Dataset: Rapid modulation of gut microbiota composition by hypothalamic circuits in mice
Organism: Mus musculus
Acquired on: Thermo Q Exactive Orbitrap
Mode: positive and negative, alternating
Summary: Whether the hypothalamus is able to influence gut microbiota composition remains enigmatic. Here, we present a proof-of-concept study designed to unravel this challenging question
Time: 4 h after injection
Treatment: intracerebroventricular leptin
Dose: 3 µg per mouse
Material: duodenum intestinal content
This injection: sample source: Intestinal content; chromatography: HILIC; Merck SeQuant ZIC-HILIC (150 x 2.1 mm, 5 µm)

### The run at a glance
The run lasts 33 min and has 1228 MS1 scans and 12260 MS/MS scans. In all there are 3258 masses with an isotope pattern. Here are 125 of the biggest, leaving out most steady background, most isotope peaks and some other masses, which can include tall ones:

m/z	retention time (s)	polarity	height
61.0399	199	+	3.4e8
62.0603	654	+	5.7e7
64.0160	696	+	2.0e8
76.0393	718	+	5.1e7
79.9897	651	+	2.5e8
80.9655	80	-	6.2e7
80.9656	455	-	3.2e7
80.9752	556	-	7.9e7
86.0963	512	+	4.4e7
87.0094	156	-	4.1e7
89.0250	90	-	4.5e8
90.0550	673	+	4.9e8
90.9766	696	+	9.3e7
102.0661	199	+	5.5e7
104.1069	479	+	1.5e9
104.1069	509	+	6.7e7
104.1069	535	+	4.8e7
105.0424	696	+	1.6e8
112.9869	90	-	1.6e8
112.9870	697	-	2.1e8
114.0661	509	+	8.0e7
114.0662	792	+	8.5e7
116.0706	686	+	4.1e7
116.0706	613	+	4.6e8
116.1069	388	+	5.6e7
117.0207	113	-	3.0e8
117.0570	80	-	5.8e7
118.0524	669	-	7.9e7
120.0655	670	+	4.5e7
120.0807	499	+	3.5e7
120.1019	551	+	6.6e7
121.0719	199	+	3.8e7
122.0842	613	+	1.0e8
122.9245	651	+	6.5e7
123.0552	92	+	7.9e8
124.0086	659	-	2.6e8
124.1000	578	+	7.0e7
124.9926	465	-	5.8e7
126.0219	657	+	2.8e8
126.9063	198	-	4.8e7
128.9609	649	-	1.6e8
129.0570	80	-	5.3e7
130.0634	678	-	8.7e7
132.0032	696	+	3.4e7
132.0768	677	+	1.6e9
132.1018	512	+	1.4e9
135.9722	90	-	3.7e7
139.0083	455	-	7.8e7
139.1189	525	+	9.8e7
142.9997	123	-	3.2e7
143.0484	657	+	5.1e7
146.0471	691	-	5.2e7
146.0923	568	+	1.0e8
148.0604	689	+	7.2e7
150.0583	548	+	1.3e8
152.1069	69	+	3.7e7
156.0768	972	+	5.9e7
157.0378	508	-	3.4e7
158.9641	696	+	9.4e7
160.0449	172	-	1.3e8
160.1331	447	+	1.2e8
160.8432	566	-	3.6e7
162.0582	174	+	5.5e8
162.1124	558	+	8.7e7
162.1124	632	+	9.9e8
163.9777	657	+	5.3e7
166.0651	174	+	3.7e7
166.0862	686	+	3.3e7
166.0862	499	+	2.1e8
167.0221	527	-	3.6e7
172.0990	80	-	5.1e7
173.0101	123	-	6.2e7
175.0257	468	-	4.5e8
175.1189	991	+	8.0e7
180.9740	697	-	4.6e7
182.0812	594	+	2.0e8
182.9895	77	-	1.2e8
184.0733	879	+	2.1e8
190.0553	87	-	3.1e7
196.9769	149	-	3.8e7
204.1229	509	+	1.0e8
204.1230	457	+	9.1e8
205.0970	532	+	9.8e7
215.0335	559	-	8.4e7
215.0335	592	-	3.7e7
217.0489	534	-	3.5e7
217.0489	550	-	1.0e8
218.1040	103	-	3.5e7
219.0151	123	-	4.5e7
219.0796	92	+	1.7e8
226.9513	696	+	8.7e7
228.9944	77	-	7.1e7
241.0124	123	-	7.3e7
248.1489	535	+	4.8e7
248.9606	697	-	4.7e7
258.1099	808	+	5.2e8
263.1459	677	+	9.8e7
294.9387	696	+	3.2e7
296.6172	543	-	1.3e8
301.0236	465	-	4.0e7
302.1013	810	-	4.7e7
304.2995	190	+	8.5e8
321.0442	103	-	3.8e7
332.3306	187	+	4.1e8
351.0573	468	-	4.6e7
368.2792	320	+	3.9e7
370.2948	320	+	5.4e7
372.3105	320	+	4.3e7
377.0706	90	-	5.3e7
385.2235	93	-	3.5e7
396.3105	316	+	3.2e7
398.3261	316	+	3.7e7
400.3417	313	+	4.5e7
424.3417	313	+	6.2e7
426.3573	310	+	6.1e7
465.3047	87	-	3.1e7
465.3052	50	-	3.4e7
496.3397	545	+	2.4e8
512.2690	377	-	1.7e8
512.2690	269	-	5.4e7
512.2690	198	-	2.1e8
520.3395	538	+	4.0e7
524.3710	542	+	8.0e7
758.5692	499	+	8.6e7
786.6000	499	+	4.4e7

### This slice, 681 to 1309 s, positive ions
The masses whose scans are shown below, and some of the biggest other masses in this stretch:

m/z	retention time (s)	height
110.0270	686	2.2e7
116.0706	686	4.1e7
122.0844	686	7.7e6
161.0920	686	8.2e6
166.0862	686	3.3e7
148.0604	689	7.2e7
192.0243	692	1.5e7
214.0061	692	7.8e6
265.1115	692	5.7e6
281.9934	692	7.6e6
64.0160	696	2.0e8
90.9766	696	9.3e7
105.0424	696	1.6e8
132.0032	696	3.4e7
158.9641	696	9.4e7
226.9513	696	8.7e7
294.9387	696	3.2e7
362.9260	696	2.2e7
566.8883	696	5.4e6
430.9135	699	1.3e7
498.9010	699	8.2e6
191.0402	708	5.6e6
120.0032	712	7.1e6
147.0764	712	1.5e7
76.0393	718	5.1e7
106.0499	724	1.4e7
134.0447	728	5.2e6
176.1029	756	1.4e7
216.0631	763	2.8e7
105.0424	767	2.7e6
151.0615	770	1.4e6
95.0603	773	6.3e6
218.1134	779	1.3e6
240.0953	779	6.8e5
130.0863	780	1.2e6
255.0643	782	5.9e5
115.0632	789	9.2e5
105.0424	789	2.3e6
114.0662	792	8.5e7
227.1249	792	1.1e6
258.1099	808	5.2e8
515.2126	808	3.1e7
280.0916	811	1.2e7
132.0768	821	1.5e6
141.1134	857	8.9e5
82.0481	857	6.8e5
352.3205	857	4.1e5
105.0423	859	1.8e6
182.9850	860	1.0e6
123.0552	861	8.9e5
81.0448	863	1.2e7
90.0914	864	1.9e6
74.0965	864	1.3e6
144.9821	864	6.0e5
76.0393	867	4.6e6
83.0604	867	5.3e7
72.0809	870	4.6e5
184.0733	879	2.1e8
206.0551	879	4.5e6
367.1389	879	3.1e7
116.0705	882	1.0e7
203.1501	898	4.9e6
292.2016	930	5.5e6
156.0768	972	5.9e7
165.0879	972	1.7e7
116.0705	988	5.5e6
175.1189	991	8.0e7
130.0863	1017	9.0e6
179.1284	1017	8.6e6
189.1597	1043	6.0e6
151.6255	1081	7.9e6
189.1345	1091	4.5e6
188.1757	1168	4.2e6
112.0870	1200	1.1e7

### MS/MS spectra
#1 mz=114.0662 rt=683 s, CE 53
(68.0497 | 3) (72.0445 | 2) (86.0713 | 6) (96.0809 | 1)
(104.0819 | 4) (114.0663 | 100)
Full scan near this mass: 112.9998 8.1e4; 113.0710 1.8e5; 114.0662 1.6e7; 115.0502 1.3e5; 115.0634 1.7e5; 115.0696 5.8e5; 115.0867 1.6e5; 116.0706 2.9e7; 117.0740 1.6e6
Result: Ion formula C4H8N3O+; adduct and structure open. Confidence 1.00.
Peaks: 114.0663 = precursor | 86.0713 = C3H8N3+ | 72.0445 = C3H6NO+
Possible structures (probability): 0.14 Creatinine, Cn1cc(O)nc1N as [M+H]+ | 0.12 Creatine, CN(CC(=O)O)C(=N)N as [M+H-H2O]+ | 0.74 other

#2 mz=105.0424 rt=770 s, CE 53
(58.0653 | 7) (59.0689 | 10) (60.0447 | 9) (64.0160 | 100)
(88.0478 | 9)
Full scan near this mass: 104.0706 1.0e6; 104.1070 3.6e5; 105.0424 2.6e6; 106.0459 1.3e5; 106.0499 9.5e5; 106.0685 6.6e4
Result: Ion formula C4H6N2Na+; adduct and structure open. This ion alone may not settle the call. Confidence 0.92.
Peaks: 64.0160 = C2H3NNa+

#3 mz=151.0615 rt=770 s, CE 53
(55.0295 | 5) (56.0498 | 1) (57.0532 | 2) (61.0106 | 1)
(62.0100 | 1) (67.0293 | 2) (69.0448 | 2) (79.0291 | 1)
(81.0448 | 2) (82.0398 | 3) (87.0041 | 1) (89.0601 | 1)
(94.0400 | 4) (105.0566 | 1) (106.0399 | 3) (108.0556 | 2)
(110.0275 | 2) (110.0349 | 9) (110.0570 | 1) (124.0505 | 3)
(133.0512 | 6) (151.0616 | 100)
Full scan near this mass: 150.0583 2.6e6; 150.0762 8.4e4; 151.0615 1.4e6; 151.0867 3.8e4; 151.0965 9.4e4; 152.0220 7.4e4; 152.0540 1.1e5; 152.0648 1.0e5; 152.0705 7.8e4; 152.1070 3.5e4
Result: Ion formula C6H7N4O+; adduct and structure open. Confidence 1.00. Likely class: Imidazopyrimidines.
Peaks: 151.0616 = precursor | 133.0512 = C6H5N4+ | 124.0505 = C5H6N3O+ | 110.0349 = C4H4N3O+ | 108.0556 = C5H6N3+ | 106.0399 = C5H4N3+ | 94.0400 = C4H4N3+ | 82.0398 = C3H4N3+ | 81.0448 = C4H5N2+ | 79.0291 = C4H3N2+ | 69.0448 = C3H5N2+ | 67.0293 = C3H3N2+ | 56.0498 = C3H6N+ | 55.0295 = C2H3N2+

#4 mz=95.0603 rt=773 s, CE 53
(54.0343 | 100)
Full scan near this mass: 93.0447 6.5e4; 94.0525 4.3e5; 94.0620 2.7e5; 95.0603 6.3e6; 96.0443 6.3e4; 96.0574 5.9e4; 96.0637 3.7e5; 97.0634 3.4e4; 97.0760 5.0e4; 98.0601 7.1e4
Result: Ion formula C5H7N2+; adduct and structure open. Confidence 1.00.
Peaks: 54.0343 = C3H4N+

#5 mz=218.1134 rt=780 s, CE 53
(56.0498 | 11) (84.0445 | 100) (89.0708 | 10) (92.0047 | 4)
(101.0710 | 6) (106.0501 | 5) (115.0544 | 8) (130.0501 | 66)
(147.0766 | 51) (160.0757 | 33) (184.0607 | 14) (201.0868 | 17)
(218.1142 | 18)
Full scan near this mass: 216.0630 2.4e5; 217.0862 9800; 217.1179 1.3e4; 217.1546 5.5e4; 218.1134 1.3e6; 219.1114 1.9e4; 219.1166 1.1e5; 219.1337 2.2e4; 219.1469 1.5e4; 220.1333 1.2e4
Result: [M+H]+ of C8H15N3O4; a weak lead is Alanyl-l-glutamine, CC(N)C(=O)NC(CCC(N)=O)C(=O)O or something close to it. Confidence 0.64. Likely class: Carboxylic acids and derivatives.
Peaks: 218.1142 = precursor | 201.0868 = C8H13N2O4+ | 147.0766 = C5H11N2O3+ | 130.0501 = C5H8NO3+ | 106.0501 = C3H8NO3+ | 101.0710 = C4H9N2O+ | 89.0708 = C3H9N2O+ | 84.0445 = C4H6NO+ | 56.0498 = C3H6N+

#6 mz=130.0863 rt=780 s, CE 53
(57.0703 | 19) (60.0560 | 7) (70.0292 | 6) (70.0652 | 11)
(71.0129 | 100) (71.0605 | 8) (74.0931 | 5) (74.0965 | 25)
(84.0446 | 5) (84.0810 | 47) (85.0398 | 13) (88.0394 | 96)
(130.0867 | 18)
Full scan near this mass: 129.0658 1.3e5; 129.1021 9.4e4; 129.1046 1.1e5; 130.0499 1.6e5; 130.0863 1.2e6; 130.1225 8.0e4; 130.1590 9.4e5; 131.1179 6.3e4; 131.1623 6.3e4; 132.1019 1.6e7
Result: Ion C6H12NO2+, likely [M+H]+ of C6H11NO2; structure open. Confidence 0.93.
Peaks: 130.0867 = precursor | 88.0394 = C3H6NO2+ | 84.0810 = C5H10N+ | 84.0446 = C4H6NO+ | 74.0965 = C4H12N+ | 71.0129 = C3H3O2+ | 70.0652 = C4H8N+ | 70.0292 = C3H4NO+ | 57.0703 = C4H9+
Possible structures for C6H11NO2 [M+H]+ (probability): 0.09 CC(C)NC(=O)C=CO (in silico) | 0.03 3-propoxyprop-2-enamide, CCCOC=CC(N)=O | 0.03 3-hydroxy-N-propylprop-2-enamide, CCCNC(=O)C=CO | 0.85 other

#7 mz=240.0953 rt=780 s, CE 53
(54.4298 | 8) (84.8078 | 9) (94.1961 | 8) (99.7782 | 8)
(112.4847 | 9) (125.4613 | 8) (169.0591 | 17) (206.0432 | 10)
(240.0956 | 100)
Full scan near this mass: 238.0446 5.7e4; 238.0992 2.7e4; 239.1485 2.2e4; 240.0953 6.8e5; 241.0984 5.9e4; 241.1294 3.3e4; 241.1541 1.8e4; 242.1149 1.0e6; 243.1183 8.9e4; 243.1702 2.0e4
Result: Elutes with scan 5, and the two masses fit one molecule, C8H15N3O4, as [M+H]+ there and [M+Na]+ here. That would make the ion C8H15N3NaO4+.

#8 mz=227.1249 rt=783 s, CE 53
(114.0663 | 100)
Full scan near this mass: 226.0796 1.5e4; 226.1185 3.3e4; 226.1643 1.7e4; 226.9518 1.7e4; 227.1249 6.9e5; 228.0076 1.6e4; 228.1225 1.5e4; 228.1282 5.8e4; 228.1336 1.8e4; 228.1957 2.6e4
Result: Ion formula C8H15N6O2+; adduct and structure open. Confidence 0.98.
Peaks: 114.0663 = C4H8N3O+

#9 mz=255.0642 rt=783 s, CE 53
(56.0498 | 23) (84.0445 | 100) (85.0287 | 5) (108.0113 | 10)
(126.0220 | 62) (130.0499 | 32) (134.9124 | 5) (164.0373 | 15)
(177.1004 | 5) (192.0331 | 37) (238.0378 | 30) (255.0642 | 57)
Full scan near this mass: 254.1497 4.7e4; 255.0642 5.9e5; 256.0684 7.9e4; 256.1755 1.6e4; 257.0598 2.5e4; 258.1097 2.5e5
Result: Likely Glutaurine, NC(CCC(=O)NCCS(=O)(=O)O)C(=O)O (C7H14N2O6S, [M+H]+). Confidence 0.77. Likely class: Carboxylic acids and derivatives.
Peaks: 255.0642 = precursor | 238.0378 = C7H12NO6S+ | 192.0331 = C6H10NO4S+ | 164.0373 = C5H10NO3S+ | 130.0499 = C5H8NO3+ (*C(=O)CCC(N)C(=O)O) | 126.0220 = C2H8NO3S+ | 108.0113 = C2H6NO2S+ | 85.0287 = C4H5O2+ | 84.0445 = C4H6NO+ | 56.0498 = C3H6N+
Possible structures for C7H14N2O6S [M+H]+ (probability): 0.77 Glutaurine, NC(CCC(=O)NCCS(=O)(=O)O)C(=O)O | 0.05 5-amino-5-oxo-2-(2-sulfoethylamino)pentanoic acid, NC(=O)CCC(NCCS(=O)(=O)O)C(=O)O | 0.18 other

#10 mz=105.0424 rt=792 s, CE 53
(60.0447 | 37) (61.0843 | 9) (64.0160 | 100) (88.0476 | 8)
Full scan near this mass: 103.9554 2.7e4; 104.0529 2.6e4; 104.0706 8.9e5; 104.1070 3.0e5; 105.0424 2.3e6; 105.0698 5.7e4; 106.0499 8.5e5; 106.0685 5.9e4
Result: Ion formula C4H6N2Na+; adduct and structure open. This ion alone may not settle the call. Confidence 0.93.
Peaks: 64.0160 = C2H3NNa+

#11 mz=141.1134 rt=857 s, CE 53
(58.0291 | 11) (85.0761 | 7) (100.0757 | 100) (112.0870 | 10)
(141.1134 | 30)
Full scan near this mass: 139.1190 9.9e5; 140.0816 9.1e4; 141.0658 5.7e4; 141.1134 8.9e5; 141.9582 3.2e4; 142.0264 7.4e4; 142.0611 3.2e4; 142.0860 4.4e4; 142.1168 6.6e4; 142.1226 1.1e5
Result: Ion formula C6H13N4+; adduct and structure open.

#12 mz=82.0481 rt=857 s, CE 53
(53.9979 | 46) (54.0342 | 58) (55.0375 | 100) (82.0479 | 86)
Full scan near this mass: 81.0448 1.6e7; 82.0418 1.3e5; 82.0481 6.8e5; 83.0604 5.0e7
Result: Ion formula C4H5N2+; adduct and structure open. What was isolated is the M+1 isotope of that ion.

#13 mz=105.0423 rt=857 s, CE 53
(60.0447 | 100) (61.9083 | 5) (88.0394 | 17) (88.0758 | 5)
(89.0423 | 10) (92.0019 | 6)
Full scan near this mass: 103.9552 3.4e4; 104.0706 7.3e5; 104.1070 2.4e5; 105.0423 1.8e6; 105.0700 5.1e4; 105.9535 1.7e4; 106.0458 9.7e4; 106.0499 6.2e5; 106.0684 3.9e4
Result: Ion formula probably C4H6N2Na+. This scan alone may not settle the call. Much of the strong signal is not assigned to this ion.

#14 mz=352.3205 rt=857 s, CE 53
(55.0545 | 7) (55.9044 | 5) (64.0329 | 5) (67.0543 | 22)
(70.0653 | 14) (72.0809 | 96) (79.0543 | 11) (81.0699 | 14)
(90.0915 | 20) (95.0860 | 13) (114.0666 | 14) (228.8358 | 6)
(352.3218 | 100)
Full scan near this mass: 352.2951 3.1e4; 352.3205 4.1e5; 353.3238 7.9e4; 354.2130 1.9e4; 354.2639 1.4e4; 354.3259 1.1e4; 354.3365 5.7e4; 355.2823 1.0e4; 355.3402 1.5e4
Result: [M+H]+ of C22H41NO2; a weak lead is 2-(dimethylamino)ethyl (9Z,12Z)-octadeca-9,12-dienoate, CCCCCC=CCC=CCCCCCCCC(=O)OCCN(C)C or something close to it. Confidence 0.56. Likely class: Fatty Acyls.
Peaks: 352.3218 = precursor | 95.0860 = C7H11+ | 90.0915 = C4H12NO+ | 81.0699 = C6H9+ | 79.0543 = C6H7+ | 72.0809 = C4H10N+ | 70.0653 = C4H8N+ | 67.0543 = C5H7+ | 55.0545 = C4H7+

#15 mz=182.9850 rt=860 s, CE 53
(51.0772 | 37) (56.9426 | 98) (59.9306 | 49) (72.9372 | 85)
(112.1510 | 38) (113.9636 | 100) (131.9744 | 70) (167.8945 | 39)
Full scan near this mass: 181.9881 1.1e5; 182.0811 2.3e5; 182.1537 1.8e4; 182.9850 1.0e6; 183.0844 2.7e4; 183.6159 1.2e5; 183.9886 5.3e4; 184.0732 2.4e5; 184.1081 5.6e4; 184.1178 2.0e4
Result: Reads as inorganic or metal-containing ion. Confidence 0.80.

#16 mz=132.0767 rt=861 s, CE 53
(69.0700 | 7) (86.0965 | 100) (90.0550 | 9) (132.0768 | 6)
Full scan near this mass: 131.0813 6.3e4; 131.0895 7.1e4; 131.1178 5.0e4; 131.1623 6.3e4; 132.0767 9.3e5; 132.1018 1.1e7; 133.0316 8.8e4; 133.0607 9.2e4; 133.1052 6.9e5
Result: Ion formula C4H10N3O2+; adduct and structure open. Much of the strong signal is not assigned to this ion. The spectrum may be mixed.

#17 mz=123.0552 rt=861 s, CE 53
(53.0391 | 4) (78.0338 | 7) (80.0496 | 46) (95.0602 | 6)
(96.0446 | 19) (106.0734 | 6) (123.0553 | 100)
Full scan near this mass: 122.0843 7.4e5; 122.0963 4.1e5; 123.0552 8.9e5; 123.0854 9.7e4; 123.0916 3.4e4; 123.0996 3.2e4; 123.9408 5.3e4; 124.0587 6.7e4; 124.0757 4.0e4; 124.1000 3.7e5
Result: Tentatively Nicotinamide, NC(=O)c1cccnc1 (C6H6N2O, [M+H]+). Confidence 0.64. Likely class: Pyridines and derivatives.
Peaks: 123.0553 = precursor | 96.0446 = C5H6NO+ | 95.0602 = C5H7N2+ | 80.0496 = C5H6N+ | 78.0338 = C5H4N+ | 53.0391 = C4H5+
Possible structures for C6H6N2O [M+H]+ (probability): 0.64 Nicotinamide, NC(=O)c1cccnc1 | 0.36 other

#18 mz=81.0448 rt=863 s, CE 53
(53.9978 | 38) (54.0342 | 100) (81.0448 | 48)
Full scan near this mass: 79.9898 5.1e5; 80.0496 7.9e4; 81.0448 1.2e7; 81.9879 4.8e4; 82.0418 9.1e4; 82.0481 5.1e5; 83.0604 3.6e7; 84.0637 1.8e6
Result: Ion C4H5N2+, likely [M+H]+ of C4H4N2; structure open. Confidence 0.86.
Peaks: 81.0448 = precursor | 54.0342 = C3H4N+

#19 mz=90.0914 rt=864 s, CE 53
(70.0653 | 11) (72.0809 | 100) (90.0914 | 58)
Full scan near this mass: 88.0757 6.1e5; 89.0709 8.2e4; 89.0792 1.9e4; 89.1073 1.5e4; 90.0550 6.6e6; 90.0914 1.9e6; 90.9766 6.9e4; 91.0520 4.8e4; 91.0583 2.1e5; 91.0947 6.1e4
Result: Likely Dimethylethanolamine, CN(C)CCO (C4H11NO, [M+H]+). Confidence 0.77. Likely class: Organonitrogen compounds. The spectrum may be mixed.
Peaks: 90.0914 = precursor | 72.0809 = C4H10N+
Possible structures for C4H11NO [M+H]+ (probability): 0.77 Dimethylethanolamine, CN(C)CCO | 0.23 other

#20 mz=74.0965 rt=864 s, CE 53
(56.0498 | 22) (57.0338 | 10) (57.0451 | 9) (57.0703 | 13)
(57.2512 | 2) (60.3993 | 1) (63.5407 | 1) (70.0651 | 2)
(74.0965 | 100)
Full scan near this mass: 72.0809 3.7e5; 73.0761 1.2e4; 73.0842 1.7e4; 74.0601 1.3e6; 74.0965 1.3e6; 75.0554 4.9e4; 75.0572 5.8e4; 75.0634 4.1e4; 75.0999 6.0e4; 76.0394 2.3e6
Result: Ion formula probably C4H12N+. The spectrum may be mixed.

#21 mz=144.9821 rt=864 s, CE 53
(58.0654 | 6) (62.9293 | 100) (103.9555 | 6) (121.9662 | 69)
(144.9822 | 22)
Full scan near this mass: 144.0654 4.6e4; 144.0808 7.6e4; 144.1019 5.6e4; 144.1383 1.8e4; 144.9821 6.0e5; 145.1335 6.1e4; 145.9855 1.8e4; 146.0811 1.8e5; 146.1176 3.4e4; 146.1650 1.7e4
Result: Reads as inorganic or metal-containing ion. Confidence 0.80.

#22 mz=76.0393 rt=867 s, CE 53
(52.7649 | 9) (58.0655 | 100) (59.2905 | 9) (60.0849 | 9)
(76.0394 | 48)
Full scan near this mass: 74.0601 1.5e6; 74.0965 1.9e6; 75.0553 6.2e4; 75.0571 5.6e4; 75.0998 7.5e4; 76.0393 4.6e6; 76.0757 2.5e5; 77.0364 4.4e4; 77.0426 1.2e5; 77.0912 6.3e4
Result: Ion formula C2H6NO2+; adduct and structure open. This scan alone may not settle the call. Much of the strong signal is not assigned to this ion.

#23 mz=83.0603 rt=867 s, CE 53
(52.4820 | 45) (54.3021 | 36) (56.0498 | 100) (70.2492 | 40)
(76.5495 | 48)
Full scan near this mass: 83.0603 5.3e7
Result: Ion formula C4H7N2+; adduct and structure open. This scan alone may not settle the call. Much of the strong signal is not assigned to this ion.

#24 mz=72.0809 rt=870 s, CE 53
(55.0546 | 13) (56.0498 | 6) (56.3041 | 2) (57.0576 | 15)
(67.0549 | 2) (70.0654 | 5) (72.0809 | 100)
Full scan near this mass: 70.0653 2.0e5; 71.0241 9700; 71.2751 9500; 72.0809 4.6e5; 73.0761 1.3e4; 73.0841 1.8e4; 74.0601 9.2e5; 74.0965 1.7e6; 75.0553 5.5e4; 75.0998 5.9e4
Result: Ion formula C4H10N+; adduct and structure open. Confidence 1.00.
Peaks: 72.0809 = precursor | 56.0498 = C3H6N+ | 55.0546 = C4H7+

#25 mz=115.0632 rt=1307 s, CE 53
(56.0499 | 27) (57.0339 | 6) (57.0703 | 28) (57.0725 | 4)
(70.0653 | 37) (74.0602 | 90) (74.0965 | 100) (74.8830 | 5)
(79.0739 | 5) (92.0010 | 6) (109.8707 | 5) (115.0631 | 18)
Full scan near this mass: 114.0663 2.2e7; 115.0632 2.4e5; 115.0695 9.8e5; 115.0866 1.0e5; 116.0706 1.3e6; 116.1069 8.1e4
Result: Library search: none. Formula: undetermined. By mass alone: 74.0602 C3H8NO+, 70.0653 C4H8N+, 57.0703 C4H9+, 57.0339 C3H5O+, 56.0499 C3H6N+. The spectrum may be mixed.

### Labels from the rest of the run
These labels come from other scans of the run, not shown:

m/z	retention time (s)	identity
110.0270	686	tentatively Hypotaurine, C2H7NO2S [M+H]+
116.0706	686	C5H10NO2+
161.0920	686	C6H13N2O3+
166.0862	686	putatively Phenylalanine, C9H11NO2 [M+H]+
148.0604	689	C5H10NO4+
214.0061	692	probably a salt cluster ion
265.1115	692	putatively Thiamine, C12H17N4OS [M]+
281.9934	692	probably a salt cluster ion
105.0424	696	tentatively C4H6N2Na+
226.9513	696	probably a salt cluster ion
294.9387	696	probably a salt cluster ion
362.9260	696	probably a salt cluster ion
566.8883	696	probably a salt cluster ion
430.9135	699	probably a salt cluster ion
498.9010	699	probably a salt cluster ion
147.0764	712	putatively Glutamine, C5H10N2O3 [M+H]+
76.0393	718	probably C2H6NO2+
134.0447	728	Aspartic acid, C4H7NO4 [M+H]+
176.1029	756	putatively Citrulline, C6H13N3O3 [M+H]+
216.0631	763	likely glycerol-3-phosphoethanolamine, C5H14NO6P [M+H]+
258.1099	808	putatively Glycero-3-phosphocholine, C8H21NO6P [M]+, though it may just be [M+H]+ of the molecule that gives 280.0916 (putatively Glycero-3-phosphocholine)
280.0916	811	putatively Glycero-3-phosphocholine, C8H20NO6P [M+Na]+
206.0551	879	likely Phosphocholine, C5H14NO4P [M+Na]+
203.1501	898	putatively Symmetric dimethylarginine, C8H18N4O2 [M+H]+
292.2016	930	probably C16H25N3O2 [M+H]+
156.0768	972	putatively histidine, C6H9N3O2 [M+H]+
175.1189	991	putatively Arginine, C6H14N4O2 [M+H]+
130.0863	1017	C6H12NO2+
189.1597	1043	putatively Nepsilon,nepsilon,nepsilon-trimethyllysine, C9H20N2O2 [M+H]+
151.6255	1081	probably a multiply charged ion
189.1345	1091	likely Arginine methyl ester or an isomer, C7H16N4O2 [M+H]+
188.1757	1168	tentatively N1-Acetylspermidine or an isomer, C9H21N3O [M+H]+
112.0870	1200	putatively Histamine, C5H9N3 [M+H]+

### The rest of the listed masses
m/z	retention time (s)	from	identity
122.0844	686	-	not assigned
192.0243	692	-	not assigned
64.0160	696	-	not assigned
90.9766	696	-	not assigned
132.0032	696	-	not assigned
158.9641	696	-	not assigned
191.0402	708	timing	probably [M+2Na-H]+ of the molecule that gives 147.0764 (putatively Glutamine)
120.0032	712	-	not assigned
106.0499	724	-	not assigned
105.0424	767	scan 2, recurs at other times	probably C4H6N2Na+ (perhaps background, or a peak's tail)
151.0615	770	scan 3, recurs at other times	C6H7N4O+ (perhaps background, or a peak's tail)
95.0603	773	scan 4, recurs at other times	C5H7N2+ (perhaps background, or a peak's tail)
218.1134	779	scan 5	tentatively Alanyl-l-glutamine or an isomer, C8H15N3O4 [M+H]+
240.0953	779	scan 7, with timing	probably [M+Na]+ of the molecule that gives 218.1134 (tentatively Alanyl-l-glutamine or an isomer)
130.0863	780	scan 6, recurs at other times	probably C6H11NO2 [M+H]+ (perhaps background, or a peak's tail)
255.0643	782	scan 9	likely Glutaurine, C7H14N2O6S [M+H]+
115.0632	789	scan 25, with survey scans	probably an isotope peak of 114.0662
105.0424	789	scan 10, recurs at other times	probably C4H6N2Na+ (perhaps background, or a peak's tail)
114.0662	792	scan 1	C4H8N3O+
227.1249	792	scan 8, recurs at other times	C8H15N6O2+ (perhaps background, or a peak's tail)
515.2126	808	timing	probably [2M+H]+ of the molecule that gives 280.0916 (putatively Glycero-3-phosphocholine)
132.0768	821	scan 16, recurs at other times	probably C4H10N3O2+ (the spectrum may be mixed) (perhaps background, or a peak's tail)
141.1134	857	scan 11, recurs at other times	probably C6H13N4+ (perhaps background, or a peak's tail)
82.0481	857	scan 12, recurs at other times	perhaps an isotope peak of C4H5N2+ (perhaps background, or a peak's tail)
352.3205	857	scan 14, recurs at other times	tentatively 2-(dimethylamino)ethyl (9Z,12Z)-octadeca-9,12-dienoate or an isomer, C22H41NO2 [M+H]+ (perhaps background, or a peak's tail)
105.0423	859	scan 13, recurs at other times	tentatively C4H6N2Na+ (the spectrum may be mixed) (perhaps background, or a peak's tail)
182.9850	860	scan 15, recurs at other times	probably an inorganic or metal-containing ion (perhaps background, or a peak's tail)
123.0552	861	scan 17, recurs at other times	tentatively Nicotinamide, C6H6N2O [M+H]+ (perhaps background, or a peak's tail)
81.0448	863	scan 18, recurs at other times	probably C4H4N2 [M+H]+ (perhaps background, or a peak's tail)
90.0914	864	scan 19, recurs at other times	likely Dimethylethanolamine, C4H11NO [M+H]+ (the spectrum may be mixed) (perhaps background, or a peak's tail)
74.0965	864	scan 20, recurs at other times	tentatively C4H12N+ (the spectrum may be mixed) (perhaps background, or a peak's tail)
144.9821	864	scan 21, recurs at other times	probably an inorganic or metal-containing ion (perhaps background, or a peak's tail)
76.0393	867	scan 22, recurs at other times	probably C2H6NO2+ (the spectrum may be mixed) (perhaps background, or a peak's tail)
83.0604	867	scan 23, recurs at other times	probably C4H7N2+ (the spectrum may be mixed) (perhaps background, or a peak's tail)
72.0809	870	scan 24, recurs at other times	C4H10N+ (perhaps background, or a peak's tail)
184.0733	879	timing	probably [M+H]+ of the molecule that gives 206.0551 (likely Phosphocholine)
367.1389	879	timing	probably [2M+H]+ of the molecule that gives 206.0551 (likely Phosphocholine)
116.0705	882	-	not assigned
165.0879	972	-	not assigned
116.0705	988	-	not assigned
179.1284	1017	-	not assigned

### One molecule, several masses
- At 712 s, 2 masses probably come from one molecule, putatively Glutamine (C5H10N2O3): 147.0764 [M+H]+ and 191.0402 [M+2Na-H]+.
- At 779 s, 2 masses probably come from one molecule, tentatively Alanyl-l-glutamine or an isomer (C8H15N3O4): 218.1134 [M+H]+ and 240.0953 [M+Na]+.
- At 811 s, 2 masses probably come from one molecule, putatively Glycero-3-phosphocholine (C8H20NO6P): 280.0916 [M+Na]+ and 515.2126 [2M+H]+.
- At 879 s, 3 masses probably come from one molecule, likely Phosphocholine (C5H14NO4P): 206.0551 [M+Na]+, 184.0733 [M+H]+ and 367.1389 [2M+H]+.